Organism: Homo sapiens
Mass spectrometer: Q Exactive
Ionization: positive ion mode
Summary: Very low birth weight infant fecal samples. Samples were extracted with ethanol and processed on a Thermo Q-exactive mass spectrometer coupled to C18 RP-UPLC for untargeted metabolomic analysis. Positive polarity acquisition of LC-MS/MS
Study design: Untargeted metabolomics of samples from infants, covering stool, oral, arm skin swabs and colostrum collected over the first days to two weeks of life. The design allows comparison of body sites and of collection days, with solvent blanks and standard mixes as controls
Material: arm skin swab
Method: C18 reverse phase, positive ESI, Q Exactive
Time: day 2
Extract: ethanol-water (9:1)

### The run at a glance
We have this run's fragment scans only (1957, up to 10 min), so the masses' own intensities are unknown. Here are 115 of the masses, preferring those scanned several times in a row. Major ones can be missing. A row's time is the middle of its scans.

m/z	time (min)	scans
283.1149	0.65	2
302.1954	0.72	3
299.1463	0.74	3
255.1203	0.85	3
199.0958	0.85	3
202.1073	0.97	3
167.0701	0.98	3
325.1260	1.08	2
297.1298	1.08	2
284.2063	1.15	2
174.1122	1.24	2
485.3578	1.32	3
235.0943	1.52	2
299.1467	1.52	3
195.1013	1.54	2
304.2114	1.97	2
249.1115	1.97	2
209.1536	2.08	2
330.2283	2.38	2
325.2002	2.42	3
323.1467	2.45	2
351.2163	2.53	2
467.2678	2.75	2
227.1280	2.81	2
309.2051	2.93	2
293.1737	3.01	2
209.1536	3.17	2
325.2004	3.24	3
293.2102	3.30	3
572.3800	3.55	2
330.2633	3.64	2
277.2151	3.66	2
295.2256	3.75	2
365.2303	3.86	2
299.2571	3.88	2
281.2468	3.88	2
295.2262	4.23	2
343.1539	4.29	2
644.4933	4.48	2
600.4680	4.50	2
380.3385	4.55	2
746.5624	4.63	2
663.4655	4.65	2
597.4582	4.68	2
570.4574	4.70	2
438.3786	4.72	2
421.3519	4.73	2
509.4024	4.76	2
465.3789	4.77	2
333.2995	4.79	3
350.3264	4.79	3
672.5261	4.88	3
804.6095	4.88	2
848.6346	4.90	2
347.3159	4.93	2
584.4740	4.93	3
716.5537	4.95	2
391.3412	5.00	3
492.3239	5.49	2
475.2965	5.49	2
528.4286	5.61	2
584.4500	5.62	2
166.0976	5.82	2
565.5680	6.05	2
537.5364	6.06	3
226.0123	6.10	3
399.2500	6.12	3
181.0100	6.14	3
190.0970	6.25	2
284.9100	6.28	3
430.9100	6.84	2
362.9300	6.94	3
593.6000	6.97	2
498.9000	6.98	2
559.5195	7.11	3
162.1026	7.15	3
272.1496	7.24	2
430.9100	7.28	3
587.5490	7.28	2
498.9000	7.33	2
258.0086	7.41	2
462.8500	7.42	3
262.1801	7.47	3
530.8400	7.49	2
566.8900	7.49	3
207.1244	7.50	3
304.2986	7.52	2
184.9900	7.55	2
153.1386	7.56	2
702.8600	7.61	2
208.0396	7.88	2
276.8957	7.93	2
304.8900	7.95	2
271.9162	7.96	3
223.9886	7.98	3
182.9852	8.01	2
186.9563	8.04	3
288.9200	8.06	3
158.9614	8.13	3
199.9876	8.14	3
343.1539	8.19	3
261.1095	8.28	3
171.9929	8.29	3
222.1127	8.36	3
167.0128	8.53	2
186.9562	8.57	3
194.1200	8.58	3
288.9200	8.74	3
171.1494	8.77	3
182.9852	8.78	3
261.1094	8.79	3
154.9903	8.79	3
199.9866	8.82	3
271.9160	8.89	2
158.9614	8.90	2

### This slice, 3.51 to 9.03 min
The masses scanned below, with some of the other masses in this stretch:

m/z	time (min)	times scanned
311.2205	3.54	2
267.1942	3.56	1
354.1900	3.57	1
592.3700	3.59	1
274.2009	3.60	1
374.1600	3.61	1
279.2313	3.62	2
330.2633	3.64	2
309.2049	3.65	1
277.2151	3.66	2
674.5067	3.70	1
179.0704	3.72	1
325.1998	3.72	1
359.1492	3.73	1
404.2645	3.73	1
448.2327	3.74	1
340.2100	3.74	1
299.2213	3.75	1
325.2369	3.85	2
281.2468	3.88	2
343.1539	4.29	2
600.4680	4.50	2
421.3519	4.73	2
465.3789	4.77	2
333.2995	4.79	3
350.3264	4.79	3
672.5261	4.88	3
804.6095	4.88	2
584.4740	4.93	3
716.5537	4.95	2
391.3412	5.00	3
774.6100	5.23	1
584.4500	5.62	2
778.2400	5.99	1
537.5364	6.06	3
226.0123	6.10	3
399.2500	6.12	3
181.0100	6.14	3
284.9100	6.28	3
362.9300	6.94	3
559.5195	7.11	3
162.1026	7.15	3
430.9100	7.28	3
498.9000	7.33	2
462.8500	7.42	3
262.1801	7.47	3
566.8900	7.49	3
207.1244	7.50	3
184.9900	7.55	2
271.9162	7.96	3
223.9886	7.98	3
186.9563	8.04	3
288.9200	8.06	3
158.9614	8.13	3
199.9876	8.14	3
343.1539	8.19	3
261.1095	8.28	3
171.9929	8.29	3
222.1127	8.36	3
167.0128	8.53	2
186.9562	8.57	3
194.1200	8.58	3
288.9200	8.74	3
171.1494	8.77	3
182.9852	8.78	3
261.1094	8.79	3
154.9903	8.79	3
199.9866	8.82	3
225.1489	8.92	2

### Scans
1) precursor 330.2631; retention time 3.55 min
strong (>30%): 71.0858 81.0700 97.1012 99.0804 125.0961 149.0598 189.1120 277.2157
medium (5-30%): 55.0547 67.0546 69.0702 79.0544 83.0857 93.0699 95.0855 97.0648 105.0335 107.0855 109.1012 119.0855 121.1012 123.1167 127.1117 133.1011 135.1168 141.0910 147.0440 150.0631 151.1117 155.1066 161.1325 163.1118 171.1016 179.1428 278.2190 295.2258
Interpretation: Likely formula C18H32O4 ([M+NH4]+, ion C18H36NO4+). (p = 0.98).
Peak assignments: 55.0547 = C4H7+; 67.0546 = C5H7+; 69.0702 = C5H9+; 71.0858 = C5H11+; 79.0544 = C6H7+; 81.0700 = C6H9+; 83.0857 = C6H11+; 93.0699 = C7H9+; 95.0855 = C7H11+; 97.0648 = C6H9O+; 97.1012 = C7H13+; 99.0804 = C6H11O+; 105.0335 = C7H5O+; 107.0855 = C8H11+; 109.1012 = C8H13+; 119.0855 = C9H11+; 121.1012 = C9H13+; 123.1167 = C9H15+; 125.0961 = C8H13O+; 127.1117 = C8H15O+; 133.1011 = C10H13+; 135.1168 = C10H15+; 141.0910 = C8H13O2+ loss of C10H23NO2; 149.0598 = C9H9O2+; 151.1117 = C10H15O+; 155.1066 = C9H15O2+ loss of C9H21NO2; 161.1325 = C12H17+; 163.1118 = C11H15O+; 171.1016 = C9H15O3+ loss of C9H21NO; 179.1428 = C12H19O+; 189.1120 = C9H17O4+ loss of C9H19N; 277.2157 = C18H29O2+ loss of 2 H2O + NH3; 295.2258 = C18H31O3+ loss of H2O + NH3

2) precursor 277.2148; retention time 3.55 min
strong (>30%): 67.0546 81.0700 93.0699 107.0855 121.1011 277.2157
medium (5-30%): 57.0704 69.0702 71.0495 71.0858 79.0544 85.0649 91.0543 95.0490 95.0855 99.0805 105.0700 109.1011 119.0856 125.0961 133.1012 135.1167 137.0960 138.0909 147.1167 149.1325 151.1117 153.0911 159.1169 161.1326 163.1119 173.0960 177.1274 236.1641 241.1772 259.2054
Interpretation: Appears at about the same time as scan 1, and together they fit one molecule, C18H32O4, as [M+NH4]+ there and [M+H-2H2O]+ here. That would make the ion C18H29O2+.
Peak assignments: 57.0704 = C4H9+; 67.0546 = C5H7+; 69.0702 = C5H9+; 71.0495 = C4H7O+; 71.0858 = C5H11+; 79.0544 = C6H7+ loss of C12H22O2; 81.0700 = C6H9+ loss of C12H20O2; 85.0649 = C5H9O+ loss of C13H20O; 91.0543 = C7H7+ loss of C11H22O2; 93.0699 = C7H9+ loss of C11H20O2; 95.0490 = C6H7O+ loss of C12H22O; 95.0855 = C7H11+ loss of C11H18O2; 99.0805 = C6H11O+ loss of C12H18O; 105.0700 = C8H9+ loss of C10H20O2; 107.0855 = C8H11+ loss of C10H18O2; 109.1011 = C8H13+ loss of C10H16O2; 119.0856 = C9H11+ loss of C9H18O2; 121.1011 = C9H13+ loss of C9H16O2; 125.0961 = C8H13O+ loss of C10H16O; 133.1012 = C10H13+ loss of C8H16O2; 135.1167 = C10H15+ loss of C8H14O2; 137.0960 = C9H13O+ loss of C9H16O; 147.1167 = C11H15+ loss of C7H14O2; 149.1325 = C11H17+ loss of C7H12O2; 151.1117 = C10H15O+ loss of C8H14O; 153.0911 = C9H13O2+ loss of C9H16; 159.1169 = C12H15+ loss of C6H14O2; 161.1326 = C12H17+ loss of C6H12O2; 163.1119 = C11H15O+ loss of C7H14O; 177.1274 = C12H17O+ loss of C6H12O; 259.2054 = C18H27O+ loss of H2O; 277.2157 = C18H29O2+ (precursor)

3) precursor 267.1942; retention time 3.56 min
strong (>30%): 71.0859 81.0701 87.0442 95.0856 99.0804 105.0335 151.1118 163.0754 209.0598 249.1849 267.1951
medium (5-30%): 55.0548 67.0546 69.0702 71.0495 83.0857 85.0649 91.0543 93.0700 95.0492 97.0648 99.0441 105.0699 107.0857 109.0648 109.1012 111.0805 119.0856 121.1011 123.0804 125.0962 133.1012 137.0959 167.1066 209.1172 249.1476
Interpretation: Ion formula probably C16H27O3+. (p = 0.79).
Peak assignments: 55.0548 = C4H7+; 67.0546 = C5H7+; 69.0702 = C5H9+ loss of C11H18O3; 71.0495 = C4H7O+ loss of C12H20O2; 71.0859 = C5H11+ loss of C11H16O3; 81.0701 = C6H9+ loss of C10H18O3; 83.0857 = C6H11+ loss of C10H16O3; 85.0649 = C5H9O+ loss of C11H18O2; 87.0442 = C4H7O2+ loss of C12H20O; 91.0543 = C7H7+ loss of C9H20O3; 93.0700 = C7H9+ loss of C9H18O3; 95.0492 = C6H7O+ loss of C10H20O2; 95.0856 = C7H11+ loss of C9H16O3; 97.0648 = C6H9O+ loss of C10H18O2; 99.0441 = C5H7O2+ loss of C11H20O; 99.0804 = C6H11O+ loss of C10H16O2; 105.0335 = C7H5O+; 105.0699 = C8H9+ loss of C8H18O3; 107.0857 = C8H11+ loss of C8H16O3; 109.0648 = C7H9O+ loss of C9H18O2; 109.1012 = C8H13+ loss of C8H14O3; 111.0805 = C7H11O+ loss of C9H16O2; 119.0856 = C9H11+ loss of C7H16O3; 121.1011 = C9H13+ loss of C7H14O3; 125.0962 = C8H13O+ loss of C8H14O2; 133.1012 = C10H13+ loss of C6H14O3; 137.0959 = C9H13O+ loss of C7H14O2; 151.1118 = C10H15O+ loss of C6H12O2; 167.1066 = C10H15O2+ loss of C6H12O; 209.1172 = C12H17O3+ loss of C4H10; 249.1849 = C16H25O2+ loss of H2O; 267.1951 = C16H27O3+ (precursor)

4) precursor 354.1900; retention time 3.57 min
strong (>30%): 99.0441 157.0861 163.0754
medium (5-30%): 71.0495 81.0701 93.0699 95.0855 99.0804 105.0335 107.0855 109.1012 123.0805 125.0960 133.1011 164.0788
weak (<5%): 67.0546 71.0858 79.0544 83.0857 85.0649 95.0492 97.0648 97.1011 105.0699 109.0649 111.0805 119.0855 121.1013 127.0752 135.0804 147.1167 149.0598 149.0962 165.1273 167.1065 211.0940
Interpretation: Likely formula C18H24O6 ([M+NH4]+, ion C18H28NO6+). (p = 0.96). Likely class: Benzene and substituted derivatives.
Peak assignments: 67.0546 = C5H7+; 71.0495 = C4H7O+; 71.0858 = C5H11+; 81.0701 = C6H9+; 93.0699 = C7H9+; 95.0855 = C7H11+; 99.0441 = C5H7O2+; 99.0804 = C6H11O+; 105.0335 = C7H5O+; 107.0855 = C8H11+; 109.1012 = C8H13+; 111.0805 = C7H11O+; 119.0855 = C9H11+; 121.1013 = C9H13+; 125.0960 = C8H13O+; 133.1011 = C10H13+; 157.0861 = C8H13O3+ loss of C10H15NO3; 163.0754 = C10H11O2+ loss of C8H17NO4

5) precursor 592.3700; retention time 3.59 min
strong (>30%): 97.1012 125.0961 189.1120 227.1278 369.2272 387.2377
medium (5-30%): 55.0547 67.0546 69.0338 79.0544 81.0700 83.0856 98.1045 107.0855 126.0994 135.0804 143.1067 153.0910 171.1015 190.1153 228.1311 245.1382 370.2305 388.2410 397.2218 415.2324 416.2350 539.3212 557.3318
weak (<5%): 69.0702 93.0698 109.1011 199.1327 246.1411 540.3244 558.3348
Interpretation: Likely formula C29H50O11 ([M+NH4]+, ion C29H54NO11+). (p = 1.00).
Peak assignments: 55.0547 = C4H7+; 67.0546 = C5H7+; 69.0338 = C4H5O+; 69.0702 = C5H9+; 79.0544 = C6H7+; 81.0700 = C6H9+; 83.0856 = C6H11+; 93.0698 = C7H9+; 97.1012 = C7H13+; 107.0855 = C8H11+; 109.1011 = C8H13+; 125.0961 = C8H13O+; 135.0804 = C9H11O+; 143.1067 = C8H15O2+; 153.0910 = C9H13O2+; 171.1015 = C9H15O3+; 189.1120 = C9H17O4+; 227.1278 = C12H19O4+; 245.1382 = C12H21O5+; 369.2272 = C20H33O6+; 387.2377 = C20H35O7+; 415.2324 = C21H35O8+ loss of C8H19NO3; 539.3212 = C29H47O9+ loss of 2 H2O + NH3; 557.3318 = C29H49O10+ loss of H2O + NH3

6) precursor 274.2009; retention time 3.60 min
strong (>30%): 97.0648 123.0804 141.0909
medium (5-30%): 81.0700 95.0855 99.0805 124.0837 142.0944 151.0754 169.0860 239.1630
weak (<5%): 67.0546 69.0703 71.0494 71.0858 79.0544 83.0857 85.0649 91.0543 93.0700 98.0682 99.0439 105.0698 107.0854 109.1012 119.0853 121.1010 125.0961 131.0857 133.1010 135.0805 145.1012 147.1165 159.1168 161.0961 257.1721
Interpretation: Likely formula C14H24O4 ([M+NH4]+, ion C14H28NO4+). (p = 0.99).
Peak assignments: 71.0858 = C5H11+; 81.0700 = C6H9+ loss of C8H19NO4; 95.0855 = C7H11+ loss of C7H17NO4; 97.0648 = C6H9O+ loss of C8H19NO3; 99.0805 = C6H11O+ loss of C8H17NO3; 105.0698 = C8H9+; 109.1012 = C8H13+ loss of C6H15NO4; 141.0909 = C8H13O2+ loss of C6H15NO2; 239.1630 = C14H23O3+ loss of H2O + NH3

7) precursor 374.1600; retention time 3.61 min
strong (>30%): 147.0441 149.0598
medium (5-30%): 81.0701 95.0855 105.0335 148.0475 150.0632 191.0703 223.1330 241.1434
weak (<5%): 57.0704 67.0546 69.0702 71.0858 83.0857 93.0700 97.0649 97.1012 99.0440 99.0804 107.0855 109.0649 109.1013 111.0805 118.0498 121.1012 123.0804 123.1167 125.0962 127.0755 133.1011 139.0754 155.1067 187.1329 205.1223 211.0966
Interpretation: Likely formula C20H20O6 ([M+NH4]+, ion C20H24NO6+). (p = 0.98).
Peak assignments: 69.0702 = C5H9+; 81.0701 = C6H9+; 95.0855 = C7H11+; 105.0335 = C7H5O+; 107.0855 = C8H11+; 109.1013 = C8H13+; 147.0441 = C9H7O2+; 149.0598 = C9H9O2+; 191.0703 = C11H11O3+ loss of C9H13NO3; 211.0966 = C11H15O4+ loss of C9H9NO2; 223.1330 = C13H19O3+ loss of C7H5NO3

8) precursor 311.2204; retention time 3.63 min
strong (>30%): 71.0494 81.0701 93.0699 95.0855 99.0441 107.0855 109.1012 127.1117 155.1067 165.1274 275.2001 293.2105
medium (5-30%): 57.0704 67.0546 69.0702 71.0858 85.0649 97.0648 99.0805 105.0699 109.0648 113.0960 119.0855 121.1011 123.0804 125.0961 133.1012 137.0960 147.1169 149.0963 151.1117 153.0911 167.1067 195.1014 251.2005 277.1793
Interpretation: Ion formula C18H31O4+; adduct and structure open. (p = 1.00).
Peak assignments: 57.0704 = C4H9+; 67.0546 = C5H7+; 69.0702 = C5H9+; 71.0494 = C4H7O+; 71.0858 = C5H11+; 81.0701 = C6H9+; 85.0649 = C5H9O+; 93.0699 = C7H9+; 95.0855 = C7H11+; 97.0648 = C6H9O+; 99.0441 = C5H7O2+; 99.0805 = C6H11O+; 105.0699 = C8H9+; 107.0855 = C8H11+; 109.0648 = C7H9O+; 109.1012 = C8H13+; 113.0960 = C7H13O+ loss of C11H18O3; 119.0855 = C9H11+ loss of C9H20O4; 121.1011 = C9H13+ loss of C9H18O4; 125.0961 = C8H13O+ loss of C10H18O3; 127.1117 = C8H15O+ loss of C10H16O3; 133.1012 = C10H13+ loss of C8H18O4; 137.0960 = C9H13O+ loss of C9H18O3; 147.1169 = C11H15+ loss of C7H16O4; 149.0963 = C10H13O+ loss of C8H18O3; 151.1117 = C10H15O+ loss of C8H16O3; 153.0911 = C9H13O2+ loss of C9H18O2; 155.1067 = C9H15O2+ loss of C9H16O2; 165.1274 = C11H17O+ loss of C7H14O3; 167.1067 = C10H15O2+ loss of C8H16O2; 195.1014 = C11H15O3+ loss of C7H16O; 251.2005 = C16H27O2+ loss of C2H4O2; 275.2001 = C18H27O2+ loss of 2 H2O; 277.1793 = C17H25O3+; 293.2105 = C18H29O3+ loss of H2O

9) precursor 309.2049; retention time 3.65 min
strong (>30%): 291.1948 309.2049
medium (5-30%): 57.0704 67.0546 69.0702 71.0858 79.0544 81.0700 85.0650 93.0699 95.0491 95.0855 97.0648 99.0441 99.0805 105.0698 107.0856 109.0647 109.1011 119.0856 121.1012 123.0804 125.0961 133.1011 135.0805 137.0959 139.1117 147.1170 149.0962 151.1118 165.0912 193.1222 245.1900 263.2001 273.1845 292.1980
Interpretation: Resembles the [M+H-2H2O]+ spectrum of FA 18:2;O3 (m/z 293.2111); the precursor differs by +O. Ion formula C18H29O4+. The formula is firmer than the structure.
Peak assignments: 67.0546 = C5H7+; 69.0702 = C5H9+; 79.0544 = C6H7+; 81.0700 = C6H9+; 85.0650 = C5H9O+; 93.0699 = C7H9+; 95.0491 = C6H7O+; 95.0855 = C7H11+; 97.0648 = C6H9O+; 99.0805 = C6H11O+; 105.0698 = C8H9+; 107.0856 = C8H11+; 109.0647 = C7H9O+; 109.1011 = C8H13+; 119.0856 = C9H11+ loss of C9H18O4; 121.1012 = C9H13+ loss of C9H16O4; 125.0961 = C8H13O+ loss of C10H16O3; 133.1011 = C10H13+ loss of C8H16O4; 135.0805 = C9H11O+ loss of C9H18O3; 137.0959 = C9H13O+ loss of C9H16O3; 139.1117 = C9H15O+ loss of C9H14O3; 147.1170 = C11H15+ loss of C7H14O4; 149.0962 = C10H13O+ loss of C8H16O3; 151.1118 = C10H15O+ loss of C8H14O3; 165.0912 = C10H13O2+ loss of C8H16O2; 245.1900 = C17H25O+ loss of CH2O2 + H2O; 263.2001 = C17H27O2+ loss of CH2O2; 273.1845 = C18H25O2+ loss of 2 H2O; 291.1948 = C18H27O3+ loss of H2O; 309.2049 = C18H29O4+ (precursor)

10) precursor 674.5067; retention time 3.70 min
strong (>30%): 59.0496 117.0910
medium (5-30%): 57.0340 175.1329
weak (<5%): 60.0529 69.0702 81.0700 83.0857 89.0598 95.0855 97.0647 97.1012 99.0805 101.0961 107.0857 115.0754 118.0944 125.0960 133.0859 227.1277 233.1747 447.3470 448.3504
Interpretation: C33H68O12, seen as [M+NH4]+; assigned to PPG (11), CC(O)COC(C)COC(C)COC(C)COC(C)COC(C)COC(C)COC(C)COC(C)COC(C)COC(C)CO. (p = 0.94). Likely class: Organooxygen compounds.
Possible structures for C33H68O12 [M+NH4]+ (probability): PPG (11), CC(O)COC(C)COC(C)COC(C)COC(C)COC(C)COC(C)COC(C)COC(C)COC(C)COC(C)CO (94%); something else (6%)
Peak assignments: 57.0340 = C3H5O+; 59.0496 = C3H7O+; 115.0754 = C6H11O2+; 117.0910 = C6H13O2+; 175.1329 = C9H19O3+; 233.1747 = C12H25O4+

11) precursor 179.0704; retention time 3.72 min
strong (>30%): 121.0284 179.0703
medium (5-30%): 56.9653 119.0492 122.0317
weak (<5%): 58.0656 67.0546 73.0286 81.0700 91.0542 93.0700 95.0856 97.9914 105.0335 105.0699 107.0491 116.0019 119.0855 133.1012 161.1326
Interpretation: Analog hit: 4-Hydroxycoumarin | O=c1cc(O)c2ccccc2o1 | [M+H]+ | delta +16.0313 | +CH4. Likely C10H10O3, observed as [M+H]+. The formula is firmer than the structure.
Peak assignments: 81.0700 = C6H9+ loss of C4H2O3; 91.0542 = C7H7+ loss of C3H4O3; 93.0700 = C7H9+ loss of C3H2O3; 95.0856 = C7H11+ loss of C3O3; 107.0491 = C7H7O+ loss of C3H4O2; 119.0492 = C8H7O+ loss of C2H4O2; 121.0284 = C7H5O2+ loss of C3H6O; 179.0703 = C10H11O3+ (precursor)

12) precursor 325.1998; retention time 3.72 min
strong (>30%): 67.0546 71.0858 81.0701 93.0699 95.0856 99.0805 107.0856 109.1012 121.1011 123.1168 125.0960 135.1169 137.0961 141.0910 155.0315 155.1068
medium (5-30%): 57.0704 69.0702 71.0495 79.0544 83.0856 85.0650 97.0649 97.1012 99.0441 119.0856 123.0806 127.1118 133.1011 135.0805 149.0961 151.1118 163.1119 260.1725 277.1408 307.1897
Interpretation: Ion formula probably C18H29O5+. (p = 0.85).
Peak assignments: 57.0704 = C4H9+; 67.0546 = C5H7+; 69.0702 = C5H9+; 71.0495 = C4H7O+; 71.0858 = C5H11+; 79.0544 = C6H7+; 81.0701 = C6H9+; 83.0856 = C6H11+; 85.0650 = C5H9O+; 93.0699 = C7H9+; 95.0856 = C7H11+; 97.0649 = C6H9O+; 97.1012 = C7H13+; 99.0441 = C5H7O2+; 99.0805 = C6H11O+; 107.0856 = C8H11+; 109.1012 = C8H13+; 119.0856 = C9H11+; 121.1011 = C9H13+; 123.1168 = C9H15+; 125.0960 = C8H13O+; 127.1118 = C8H15O+ loss of C10H14O4; 133.1011 = C10H13+ loss of C8H16O5; 135.0805 = C9H11O+ loss of C9H18O4; 135.1169 = C10H15+ loss of C8H14O5; 137.0961 = C9H13O+ loss of C9H16O4; 141.0910 = C8H13O2+ loss of C10H16O3; 149.0961 = C10H13O+ loss of C8H16O4; 151.1118 = C10H15O+ loss of C8H14O4; 155.1068 = C9H15O2+ loss of C9H14O3; 163.1119 = C11H15O+ loss of C7H14O4; 307.1897 = C18H27O4+ loss of H2O

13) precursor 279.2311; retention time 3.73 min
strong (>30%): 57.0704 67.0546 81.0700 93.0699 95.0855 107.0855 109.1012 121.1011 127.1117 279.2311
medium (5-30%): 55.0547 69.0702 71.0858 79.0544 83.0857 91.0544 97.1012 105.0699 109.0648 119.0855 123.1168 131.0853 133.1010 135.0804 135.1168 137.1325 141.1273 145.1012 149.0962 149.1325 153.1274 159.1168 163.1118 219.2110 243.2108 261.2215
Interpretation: Ion formula C18H31O2+; adduct and structure open. (p = 1.00).
Peak assignments: 55.0547 = C4H7+; 57.0704 = C4H9+; 67.0546 = C5H7+; 69.0702 = C5H9+; 71.0858 = C5H11+; 79.0544 = C6H7+; 81.0700 = C6H9+ loss of C12H22O2; 83.0857 = C6H11+ loss of C12H20O2; 91.0544 = C7H7+ loss of C11H24O2; 93.0699 = C7H9+ loss of C11H22O2; 95.0855 = C7H11+ loss of C11H20O2; 97.1012 = C7H13+ loss of C11H18O2; 105.0699 = C8H9+ loss of C10H22O2; 107.0855 = C8H11+ loss of C10H20O2; 109.0648 = C7H9O+ loss of C11H22O; 109.1012 = C8H13+ loss of C10H18O2; 119.0855 = C9H11+ loss of C9H20O2; 121.1011 = C9H13+ loss of C9H18O2; 123.1168 = C9H15+ loss of C9H16O2; 127.1117 = C8H15O+ loss of C10H16O; 131.0853 = C10H11+; 133.1010 = C10H13+ loss of C8H18O2; 135.0804 = C9H11O+ loss of C9H20O; 135.1168 = C10H15+ loss of C8H16O2; 137.1325 = C10H17+ loss of C8H14O2; 141.1273 = C9H17O+ loss of C9H14O; 145.1012 = C11H13+; 149.0962 = C10H13O+ loss of C8H18O; 149.1325 = C11H17+ loss of C7H14O2; 153.1274 = C10H17O+ loss of C8H14O; 163.1118 = C11H15O+ loss of C7H16O; 219.2110 = C16H27+ loss of C2H4O2; 243.2108 = C18H27+ loss of 2 H2O; 261.2215 = C18H29O+ loss of H2O; 279.2311 = C18H31O2+ (precursor)

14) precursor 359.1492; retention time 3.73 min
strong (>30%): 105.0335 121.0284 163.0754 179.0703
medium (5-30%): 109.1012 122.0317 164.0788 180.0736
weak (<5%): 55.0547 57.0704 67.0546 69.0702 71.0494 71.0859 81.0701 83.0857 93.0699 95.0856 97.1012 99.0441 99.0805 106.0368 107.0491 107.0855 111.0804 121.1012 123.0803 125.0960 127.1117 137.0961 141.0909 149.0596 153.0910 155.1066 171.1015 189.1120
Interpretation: Likely formula C20H22O6 ([M+H]+, ion C20H23O6+). (p = 0.99). Likely class: Benzene and substituted derivatives.
Peak assignments: 57.0704 = C4H9+; 83.0857 = C6H11+; 99.0441 = C5H7O2+; 105.0335 = C7H5O+; 109.1012 = C8H13+; 121.0284 = C7H5O2+; 155.1066 = C9H15O2+; 163.0754 = C10H11O2+ loss of C10H12O4; 179.0703 = C10H11O3+ loss of C10H12O3; 189.1120 = C9H17O4+ loss of C11H6O2

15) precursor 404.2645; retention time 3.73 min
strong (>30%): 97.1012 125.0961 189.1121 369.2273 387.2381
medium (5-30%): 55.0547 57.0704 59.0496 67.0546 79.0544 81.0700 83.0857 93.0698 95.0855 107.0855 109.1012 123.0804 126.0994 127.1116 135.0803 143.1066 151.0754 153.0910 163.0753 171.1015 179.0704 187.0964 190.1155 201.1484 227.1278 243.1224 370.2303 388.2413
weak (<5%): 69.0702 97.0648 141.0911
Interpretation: Likely formula C20H34O7 ([M+NH4]+, ion C20H38NO7+). (p = 0.96).
Peak assignments: 55.0547 = C4H7+; 57.0704 = C4H9+; 59.0496 = C3H7O+; 67.0546 = C5H7+; 69.0702 = C5H9+; 79.0544 = C6H7+; 81.0700 = C6H9+; 83.0857 = C6H11+; 93.0698 = C7H9+; 95.0855 = C7H11+; 97.0648 = C6H9O+; 97.1012 = C7H13+; 107.0855 = C8H11+; 109.1012 = C8H13+; 125.0961 = C8H13O+; 127.1116 = C8H15O+; 135.0803 = C9H11O+; 141.0911 = C8H13O2+; 143.1066 = C8H15O2+; 151.0754 = C9H11O2+; 153.0910 = C9H13O2+; 163.0753 = C10H11O2+; 171.1015 = C9H15O3+; 179.0704 = C10H11O3+; 187.0964 = C9H15O4+; 189.1121 = C9H17O4+; 201.1484 = C11H21O3+; 227.1278 = C12H19O4+ loss of C8H19NO3; 243.1224 = C12H19O5+ loss of C8H19NO2; 369.2273 = C20H33O6+ loss of H2O + NH3; 387.2381 = C20H35O7+ loss of NH3

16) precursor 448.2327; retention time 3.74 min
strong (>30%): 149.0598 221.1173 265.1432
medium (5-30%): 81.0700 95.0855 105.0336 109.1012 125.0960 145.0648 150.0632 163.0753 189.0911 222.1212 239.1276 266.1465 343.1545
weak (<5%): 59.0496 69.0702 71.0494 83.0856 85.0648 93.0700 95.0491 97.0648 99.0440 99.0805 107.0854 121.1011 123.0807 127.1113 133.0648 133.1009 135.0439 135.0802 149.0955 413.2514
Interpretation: Likely formula C24H30O7 ([M+NH4]+, ion C24H34NO7+). (p = 0.94).
Peak assignments: 81.0700 = C6H9+; 95.0855 = C7H11+; 105.0336 = C7H5O+; 107.0854 = C8H11+; 109.1012 = C8H13+; 125.0960 = C8H13O+; 145.0648 = C10H9O+; 149.0598 = C9H9O2+; 163.0753 = C10H11O2+; 189.0911 = C12H13O2+; 221.1173 = C13H17O3+; 239.1276 = C13H19O4+; 265.1432 = C15H21O4+ loss of C9H13NO3; 343.1545 = C20H23O5+ loss of C4H11NO2

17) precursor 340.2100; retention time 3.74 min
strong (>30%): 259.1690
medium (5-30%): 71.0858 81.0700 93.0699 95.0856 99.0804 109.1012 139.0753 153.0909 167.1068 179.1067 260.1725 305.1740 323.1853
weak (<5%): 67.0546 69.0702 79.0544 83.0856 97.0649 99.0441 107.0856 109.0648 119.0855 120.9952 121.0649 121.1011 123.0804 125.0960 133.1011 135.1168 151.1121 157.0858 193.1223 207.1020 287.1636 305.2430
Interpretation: Likely formula C18H26O5 ([M+NH4]+, ion C18H30NO5+). (p = 0.96).
Peak assignments: 67.0546 = C5H7+; 71.0858 = C5H11+; 81.0700 = C6H9+; 93.0699 = C7H9+; 95.0856 = C7H11+; 99.0804 = C6H11O+; 107.0856 = C8H11+; 109.1012 = C8H13+; 121.1011 = C9H13+; 139.0753 = C8H11O2+; 153.0909 = C9H13O2+ loss of C9H17NO3; 167.1068 = C10H15O2+ loss of C8H15NO3; 179.1067 = C11H15O2+ loss of C7H15NO3; 259.1690 = C17H23O2+; 287.1636 = C18H23O3+ loss of 2 H2O + NH3; 305.1740 = C18H25O4+ loss of H2O + NH3; 323.1853 = C18H27O5+ loss of NH3

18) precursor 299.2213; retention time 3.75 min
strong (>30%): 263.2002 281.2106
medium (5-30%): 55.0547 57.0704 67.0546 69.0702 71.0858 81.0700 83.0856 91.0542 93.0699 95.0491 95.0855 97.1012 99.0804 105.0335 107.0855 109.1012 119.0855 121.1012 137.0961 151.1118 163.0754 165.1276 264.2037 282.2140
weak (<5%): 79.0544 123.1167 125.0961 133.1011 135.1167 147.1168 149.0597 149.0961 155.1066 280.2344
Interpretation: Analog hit: FA 18:2;O | [M+H]+ | delta +1.9793 | +O -CH2. So [M+H]+ of C17H30O4. Treat the relationship as a lead only.
Peak assignments: 55.0547 = C4H7+; 57.0704 = C4H9+; 67.0546 = C5H7+; 69.0702 = C5H9+; 71.0858 = C5H11+; 79.0544 = C6H7+; 81.0700 = C6H9+; 83.0856 = C6H11+; 91.0542 = C7H7+; 93.0699 = C7H9+; 95.0491 = C6H7O+; 95.0855 = C7H11+; 97.1012 = C7H13+; 99.0804 = C6H11O+; 107.0855 = C8H11+ loss of C9H20O4; 109.1012 = C8H13+ loss of C9H18O4; 119.0855 = C9H11+; 121.1012 = C9H13+ loss of C8H18O4; 123.1167 = C9H15+ loss of C8H16O4; 125.0961 = C8H13O+ loss of C9H18O3; 133.1011 = C10H13+; 135.1167 = C10H15+ loss of C7H16O4; 137.0961 = C9H13O+ loss of C8H18O3; 147.1168 = C11H15+; 149.0961 = C10H13O+; 151.1118 = C10H15O+ loss of C7H16O3; 155.1066 = C9H15O2+ loss of C8H16O2; 165.1276 = C11H17O+ loss of C6H14O3; 263.2002 = C17H27O2+ loss of 2 H2O; 281.2106 = C17H29O3+ loss of H2O

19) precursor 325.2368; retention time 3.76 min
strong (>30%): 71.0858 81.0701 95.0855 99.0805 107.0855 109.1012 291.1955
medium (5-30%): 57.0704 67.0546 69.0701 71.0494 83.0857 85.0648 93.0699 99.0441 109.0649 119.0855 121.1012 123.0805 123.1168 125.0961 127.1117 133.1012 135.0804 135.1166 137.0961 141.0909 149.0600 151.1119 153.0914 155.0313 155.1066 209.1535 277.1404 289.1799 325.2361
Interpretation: Ion formula probably C19H33O4+. (p = 0.81).
Peak assignments: 57.0704 = C4H9+; 67.0546 = C5H7+; 69.0701 = C5H9+; 71.0494 = C4H7O+; 71.0858 = C5H11+; 81.0701 = C6H9+; 83.0857 = C6H11+; 85.0648 = C5H9O+; 93.0699 = C7H9+; 95.0855 = C7H11+; 99.0441 = C5H7O2+; 99.0805 = C6H11O+; 107.0855 = C8H11+; 109.0649 = C7H9O+; 109.1012 = C8H13+; 119.0855 = C9H11+; 121.1012 = C9H13+; 123.1168 = C9H15+; 125.0961 = C8H13O+; 127.1117 = C8H15O+ loss of C11H18O3; 133.1012 = C10H13+ loss of C9H20O4; 135.0804 = C9H11O+ loss of C10H22O3; 135.1166 = C10H15+ loss of C9H18O4; 137.0961 = C9H13O+ loss of C10H20O3; 141.0909 = C8H13O2+ loss of C11H20O2; 149.0600 = C9H9O2+; 151.1119 = C10H15O+ loss of C9H18O3; 153.0914 = C9H13O2+ loss of C10H20O2; 155.1066 = C9H15O2+ loss of C10H18O2; 209.1535 = C13H21O2+ loss of C6H12O2; 291.1955 = C18H27O3+; 325.2361 = C19H33O4+ (precursor)

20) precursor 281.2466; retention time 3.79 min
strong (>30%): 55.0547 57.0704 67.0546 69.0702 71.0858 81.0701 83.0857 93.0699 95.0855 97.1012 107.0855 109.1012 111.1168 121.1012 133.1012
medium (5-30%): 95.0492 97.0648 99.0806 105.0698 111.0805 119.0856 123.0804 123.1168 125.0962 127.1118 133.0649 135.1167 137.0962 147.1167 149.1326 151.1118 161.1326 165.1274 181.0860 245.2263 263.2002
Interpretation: Ion formula C18H33O2+; adduct and structure open. (p = 1.00). Likely class: Fatty Acyls.
Peak assignments: 55.0547 = C4H7+; 57.0704 = C4H9+; 67.0546 = C5H7+; 69.0702 = C5H9+; 71.0858 = C5H11+; 81.0701 = C6H9+; 83.0857 = C6H11+ loss of C12H22O2; 93.0699 = C7H9+ loss of C11H24O2; 95.0492 = C6H7O+ loss of C12H26O; 95.0855 = C7H11+ loss of C11H22O2; 97.0648 = C6H9O+ loss of C12H24O; 97.1012 = C7H13+ loss of C11H20O2; 99.0806 = C6H11O+ loss of C12H22O; 105.0698 = C8H9+; 107.0855 = C8H11+ loss of C10H22O2; 109.1012 = C8H13+ loss of C10H20O2; 111.0805 = C7H11O+ loss of C11H22O; 111.1168 = C8H15+ loss of C10H18O2; 119.0856 = C9H11+; 121.1012 = C9H13+ loss of C9H20O2; 123.1168 = C9H15+ loss of C9H18O2; 125.0962 = C8H13O+ loss of C10H20O; 127.1118 = C8H15O+ loss of C10H18O; 133.1012 = C10H13+; 135.1167 = C10H15+ loss of C8H18O2; 137.0962 = C9H13O+ loss of C9H20O; 147.1167 = C11H15+; 149.1326 = C11H17+ loss of C7H16O2; 151.1118 = C10H15O+ loss of C8H18O; 165.1274 = C11H17O+ loss of C7H16O; 245.2263 = C18H29+ loss of 2 H2O

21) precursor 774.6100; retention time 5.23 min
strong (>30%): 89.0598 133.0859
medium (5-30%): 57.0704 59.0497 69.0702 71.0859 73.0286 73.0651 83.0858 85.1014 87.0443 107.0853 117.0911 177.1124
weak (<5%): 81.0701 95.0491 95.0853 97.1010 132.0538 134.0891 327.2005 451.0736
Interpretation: Low-mass fragments fit 107.0853 C8H11+, 89.0598 C4H9O2+, 87.0443 C4H7O2+, 85.1014 C6H13+, 83.0858 C6H11+, 73.0651 C4H9O+, 73.0286 C3H5O2+, 71.0859 C5H11+, 69.0702 C5H9+, 59.0497 C3H7O+, 57.0704 C4H9+. Commonly read as 89.0598 (polyethylene glycol unit), though other structures fit. Formula: undetermined. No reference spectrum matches.

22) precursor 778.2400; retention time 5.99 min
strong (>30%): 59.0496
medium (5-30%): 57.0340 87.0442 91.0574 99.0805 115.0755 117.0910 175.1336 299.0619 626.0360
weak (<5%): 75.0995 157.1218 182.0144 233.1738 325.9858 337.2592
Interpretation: Low-mass fragments fit 87.0442 C4H7O2+, 59.0496 C3H7O+, 57.0340 C3H5O+. Formula: undetermined. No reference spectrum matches.

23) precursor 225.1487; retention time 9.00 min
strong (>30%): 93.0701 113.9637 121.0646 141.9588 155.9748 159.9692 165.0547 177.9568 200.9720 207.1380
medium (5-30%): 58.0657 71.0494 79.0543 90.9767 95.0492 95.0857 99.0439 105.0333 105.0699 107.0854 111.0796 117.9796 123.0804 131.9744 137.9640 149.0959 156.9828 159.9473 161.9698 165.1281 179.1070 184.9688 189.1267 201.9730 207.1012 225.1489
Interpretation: Ion formula C13H21O3+; adduct and structure open. A better scan would help confirm this. Much of the strong signal is not assigned to this ion.

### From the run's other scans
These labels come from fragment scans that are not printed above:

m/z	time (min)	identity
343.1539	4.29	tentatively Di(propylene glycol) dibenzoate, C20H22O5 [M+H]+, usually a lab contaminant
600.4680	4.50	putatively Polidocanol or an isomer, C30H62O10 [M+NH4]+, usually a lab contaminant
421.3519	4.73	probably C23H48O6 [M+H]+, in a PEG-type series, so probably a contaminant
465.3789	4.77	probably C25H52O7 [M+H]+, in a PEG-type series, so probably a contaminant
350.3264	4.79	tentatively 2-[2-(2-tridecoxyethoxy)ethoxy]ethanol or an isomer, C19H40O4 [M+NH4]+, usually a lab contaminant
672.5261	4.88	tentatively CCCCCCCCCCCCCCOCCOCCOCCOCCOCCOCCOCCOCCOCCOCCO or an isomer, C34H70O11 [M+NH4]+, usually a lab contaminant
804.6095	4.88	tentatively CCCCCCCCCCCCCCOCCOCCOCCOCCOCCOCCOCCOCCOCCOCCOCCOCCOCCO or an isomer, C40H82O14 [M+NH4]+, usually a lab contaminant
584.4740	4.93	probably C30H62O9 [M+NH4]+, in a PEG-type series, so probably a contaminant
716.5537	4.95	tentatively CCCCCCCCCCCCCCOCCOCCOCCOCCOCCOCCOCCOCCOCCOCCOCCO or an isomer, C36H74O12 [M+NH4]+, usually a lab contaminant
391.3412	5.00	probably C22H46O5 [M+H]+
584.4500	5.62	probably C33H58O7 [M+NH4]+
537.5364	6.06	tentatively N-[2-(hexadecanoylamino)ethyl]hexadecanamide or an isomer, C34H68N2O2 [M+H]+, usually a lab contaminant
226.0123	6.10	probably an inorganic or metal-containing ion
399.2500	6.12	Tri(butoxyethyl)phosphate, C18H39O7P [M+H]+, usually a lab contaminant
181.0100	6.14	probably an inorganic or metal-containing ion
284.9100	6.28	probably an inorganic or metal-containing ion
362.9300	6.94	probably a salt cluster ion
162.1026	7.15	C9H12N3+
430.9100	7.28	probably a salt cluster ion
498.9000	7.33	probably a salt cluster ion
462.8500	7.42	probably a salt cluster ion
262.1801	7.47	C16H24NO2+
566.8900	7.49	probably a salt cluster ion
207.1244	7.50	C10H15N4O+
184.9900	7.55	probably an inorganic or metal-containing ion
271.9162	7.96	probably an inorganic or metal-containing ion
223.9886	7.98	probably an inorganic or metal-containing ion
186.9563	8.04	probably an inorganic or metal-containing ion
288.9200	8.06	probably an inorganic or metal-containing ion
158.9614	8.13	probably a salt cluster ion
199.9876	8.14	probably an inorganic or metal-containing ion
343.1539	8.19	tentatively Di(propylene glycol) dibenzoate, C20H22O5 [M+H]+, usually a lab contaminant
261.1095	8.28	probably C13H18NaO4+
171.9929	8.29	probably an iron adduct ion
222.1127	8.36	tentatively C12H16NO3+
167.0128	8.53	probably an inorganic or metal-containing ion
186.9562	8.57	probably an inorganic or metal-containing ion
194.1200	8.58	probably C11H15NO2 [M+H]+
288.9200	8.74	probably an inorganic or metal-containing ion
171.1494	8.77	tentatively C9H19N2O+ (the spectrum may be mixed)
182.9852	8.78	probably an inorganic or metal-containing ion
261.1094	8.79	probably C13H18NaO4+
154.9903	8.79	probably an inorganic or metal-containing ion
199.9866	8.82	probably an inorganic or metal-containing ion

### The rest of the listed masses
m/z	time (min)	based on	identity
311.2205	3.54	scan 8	C18H31O4+
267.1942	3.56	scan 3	tentatively C16H27O3+
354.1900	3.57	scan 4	probably C18H24O6 [M+NH4]+
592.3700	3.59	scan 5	probably C29H50O11 [M+NH4]+
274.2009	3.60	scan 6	probably C14H24O4 [M+NH4]+
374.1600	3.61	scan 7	probably C20H20O6 [M+NH4]+
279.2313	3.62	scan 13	C18H31O2+
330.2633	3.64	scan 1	probably C18H32O4 [M+NH4]+
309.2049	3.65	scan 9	C18H29O4+
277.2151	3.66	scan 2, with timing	probably [M+H-2H2O]+ of the molecule that gives 330.2633 (C18H32O4)
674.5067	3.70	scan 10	PPG (11), C33H68O12 [M+NH4]+, usually a lab contaminant
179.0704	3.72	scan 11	probably C10H10O3 [M+H]+
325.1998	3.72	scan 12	tentatively C18H29O5+
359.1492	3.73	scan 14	probably C20H22O6 [M+H]+
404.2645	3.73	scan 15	probably C20H34O7 [M+NH4]+
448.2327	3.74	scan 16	probably C24H30O7 [M+NH4]+
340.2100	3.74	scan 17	probably C18H26O5 [M+NH4]+
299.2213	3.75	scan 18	probably C17H30O4 [M+H]+
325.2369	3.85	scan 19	tentatively C19H33O4+
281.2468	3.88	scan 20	C18H33O2+
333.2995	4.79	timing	probably [M+H]+ of the molecule that gives 350.3264 (tentatively 2-[2-(2-tridecoxyethoxy)ethoxy]ethanol or an isomer), usually a lab contaminant
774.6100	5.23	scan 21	unknown
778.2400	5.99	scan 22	unknown
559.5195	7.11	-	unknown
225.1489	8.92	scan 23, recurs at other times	probably C13H21O3+ (the spectrum may be mixed) (perhaps background, or a peak's tail)

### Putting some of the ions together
- At 3.64 min, 2 masses probably come from one molecule, C18H32O4: 330.2633 [M+NH4]+ and 277.2151 [M+H-2H2O]+.
- At 4.79 min, 2 masses probably come from one molecule, tentatively 2-[2-(2-tridecoxyethoxy)ethoxy]ethanol or an isomer (C19H40O4), usually a lab contaminant: 350.3264 [M+NH4]+ and 333.2995 [M+H]+.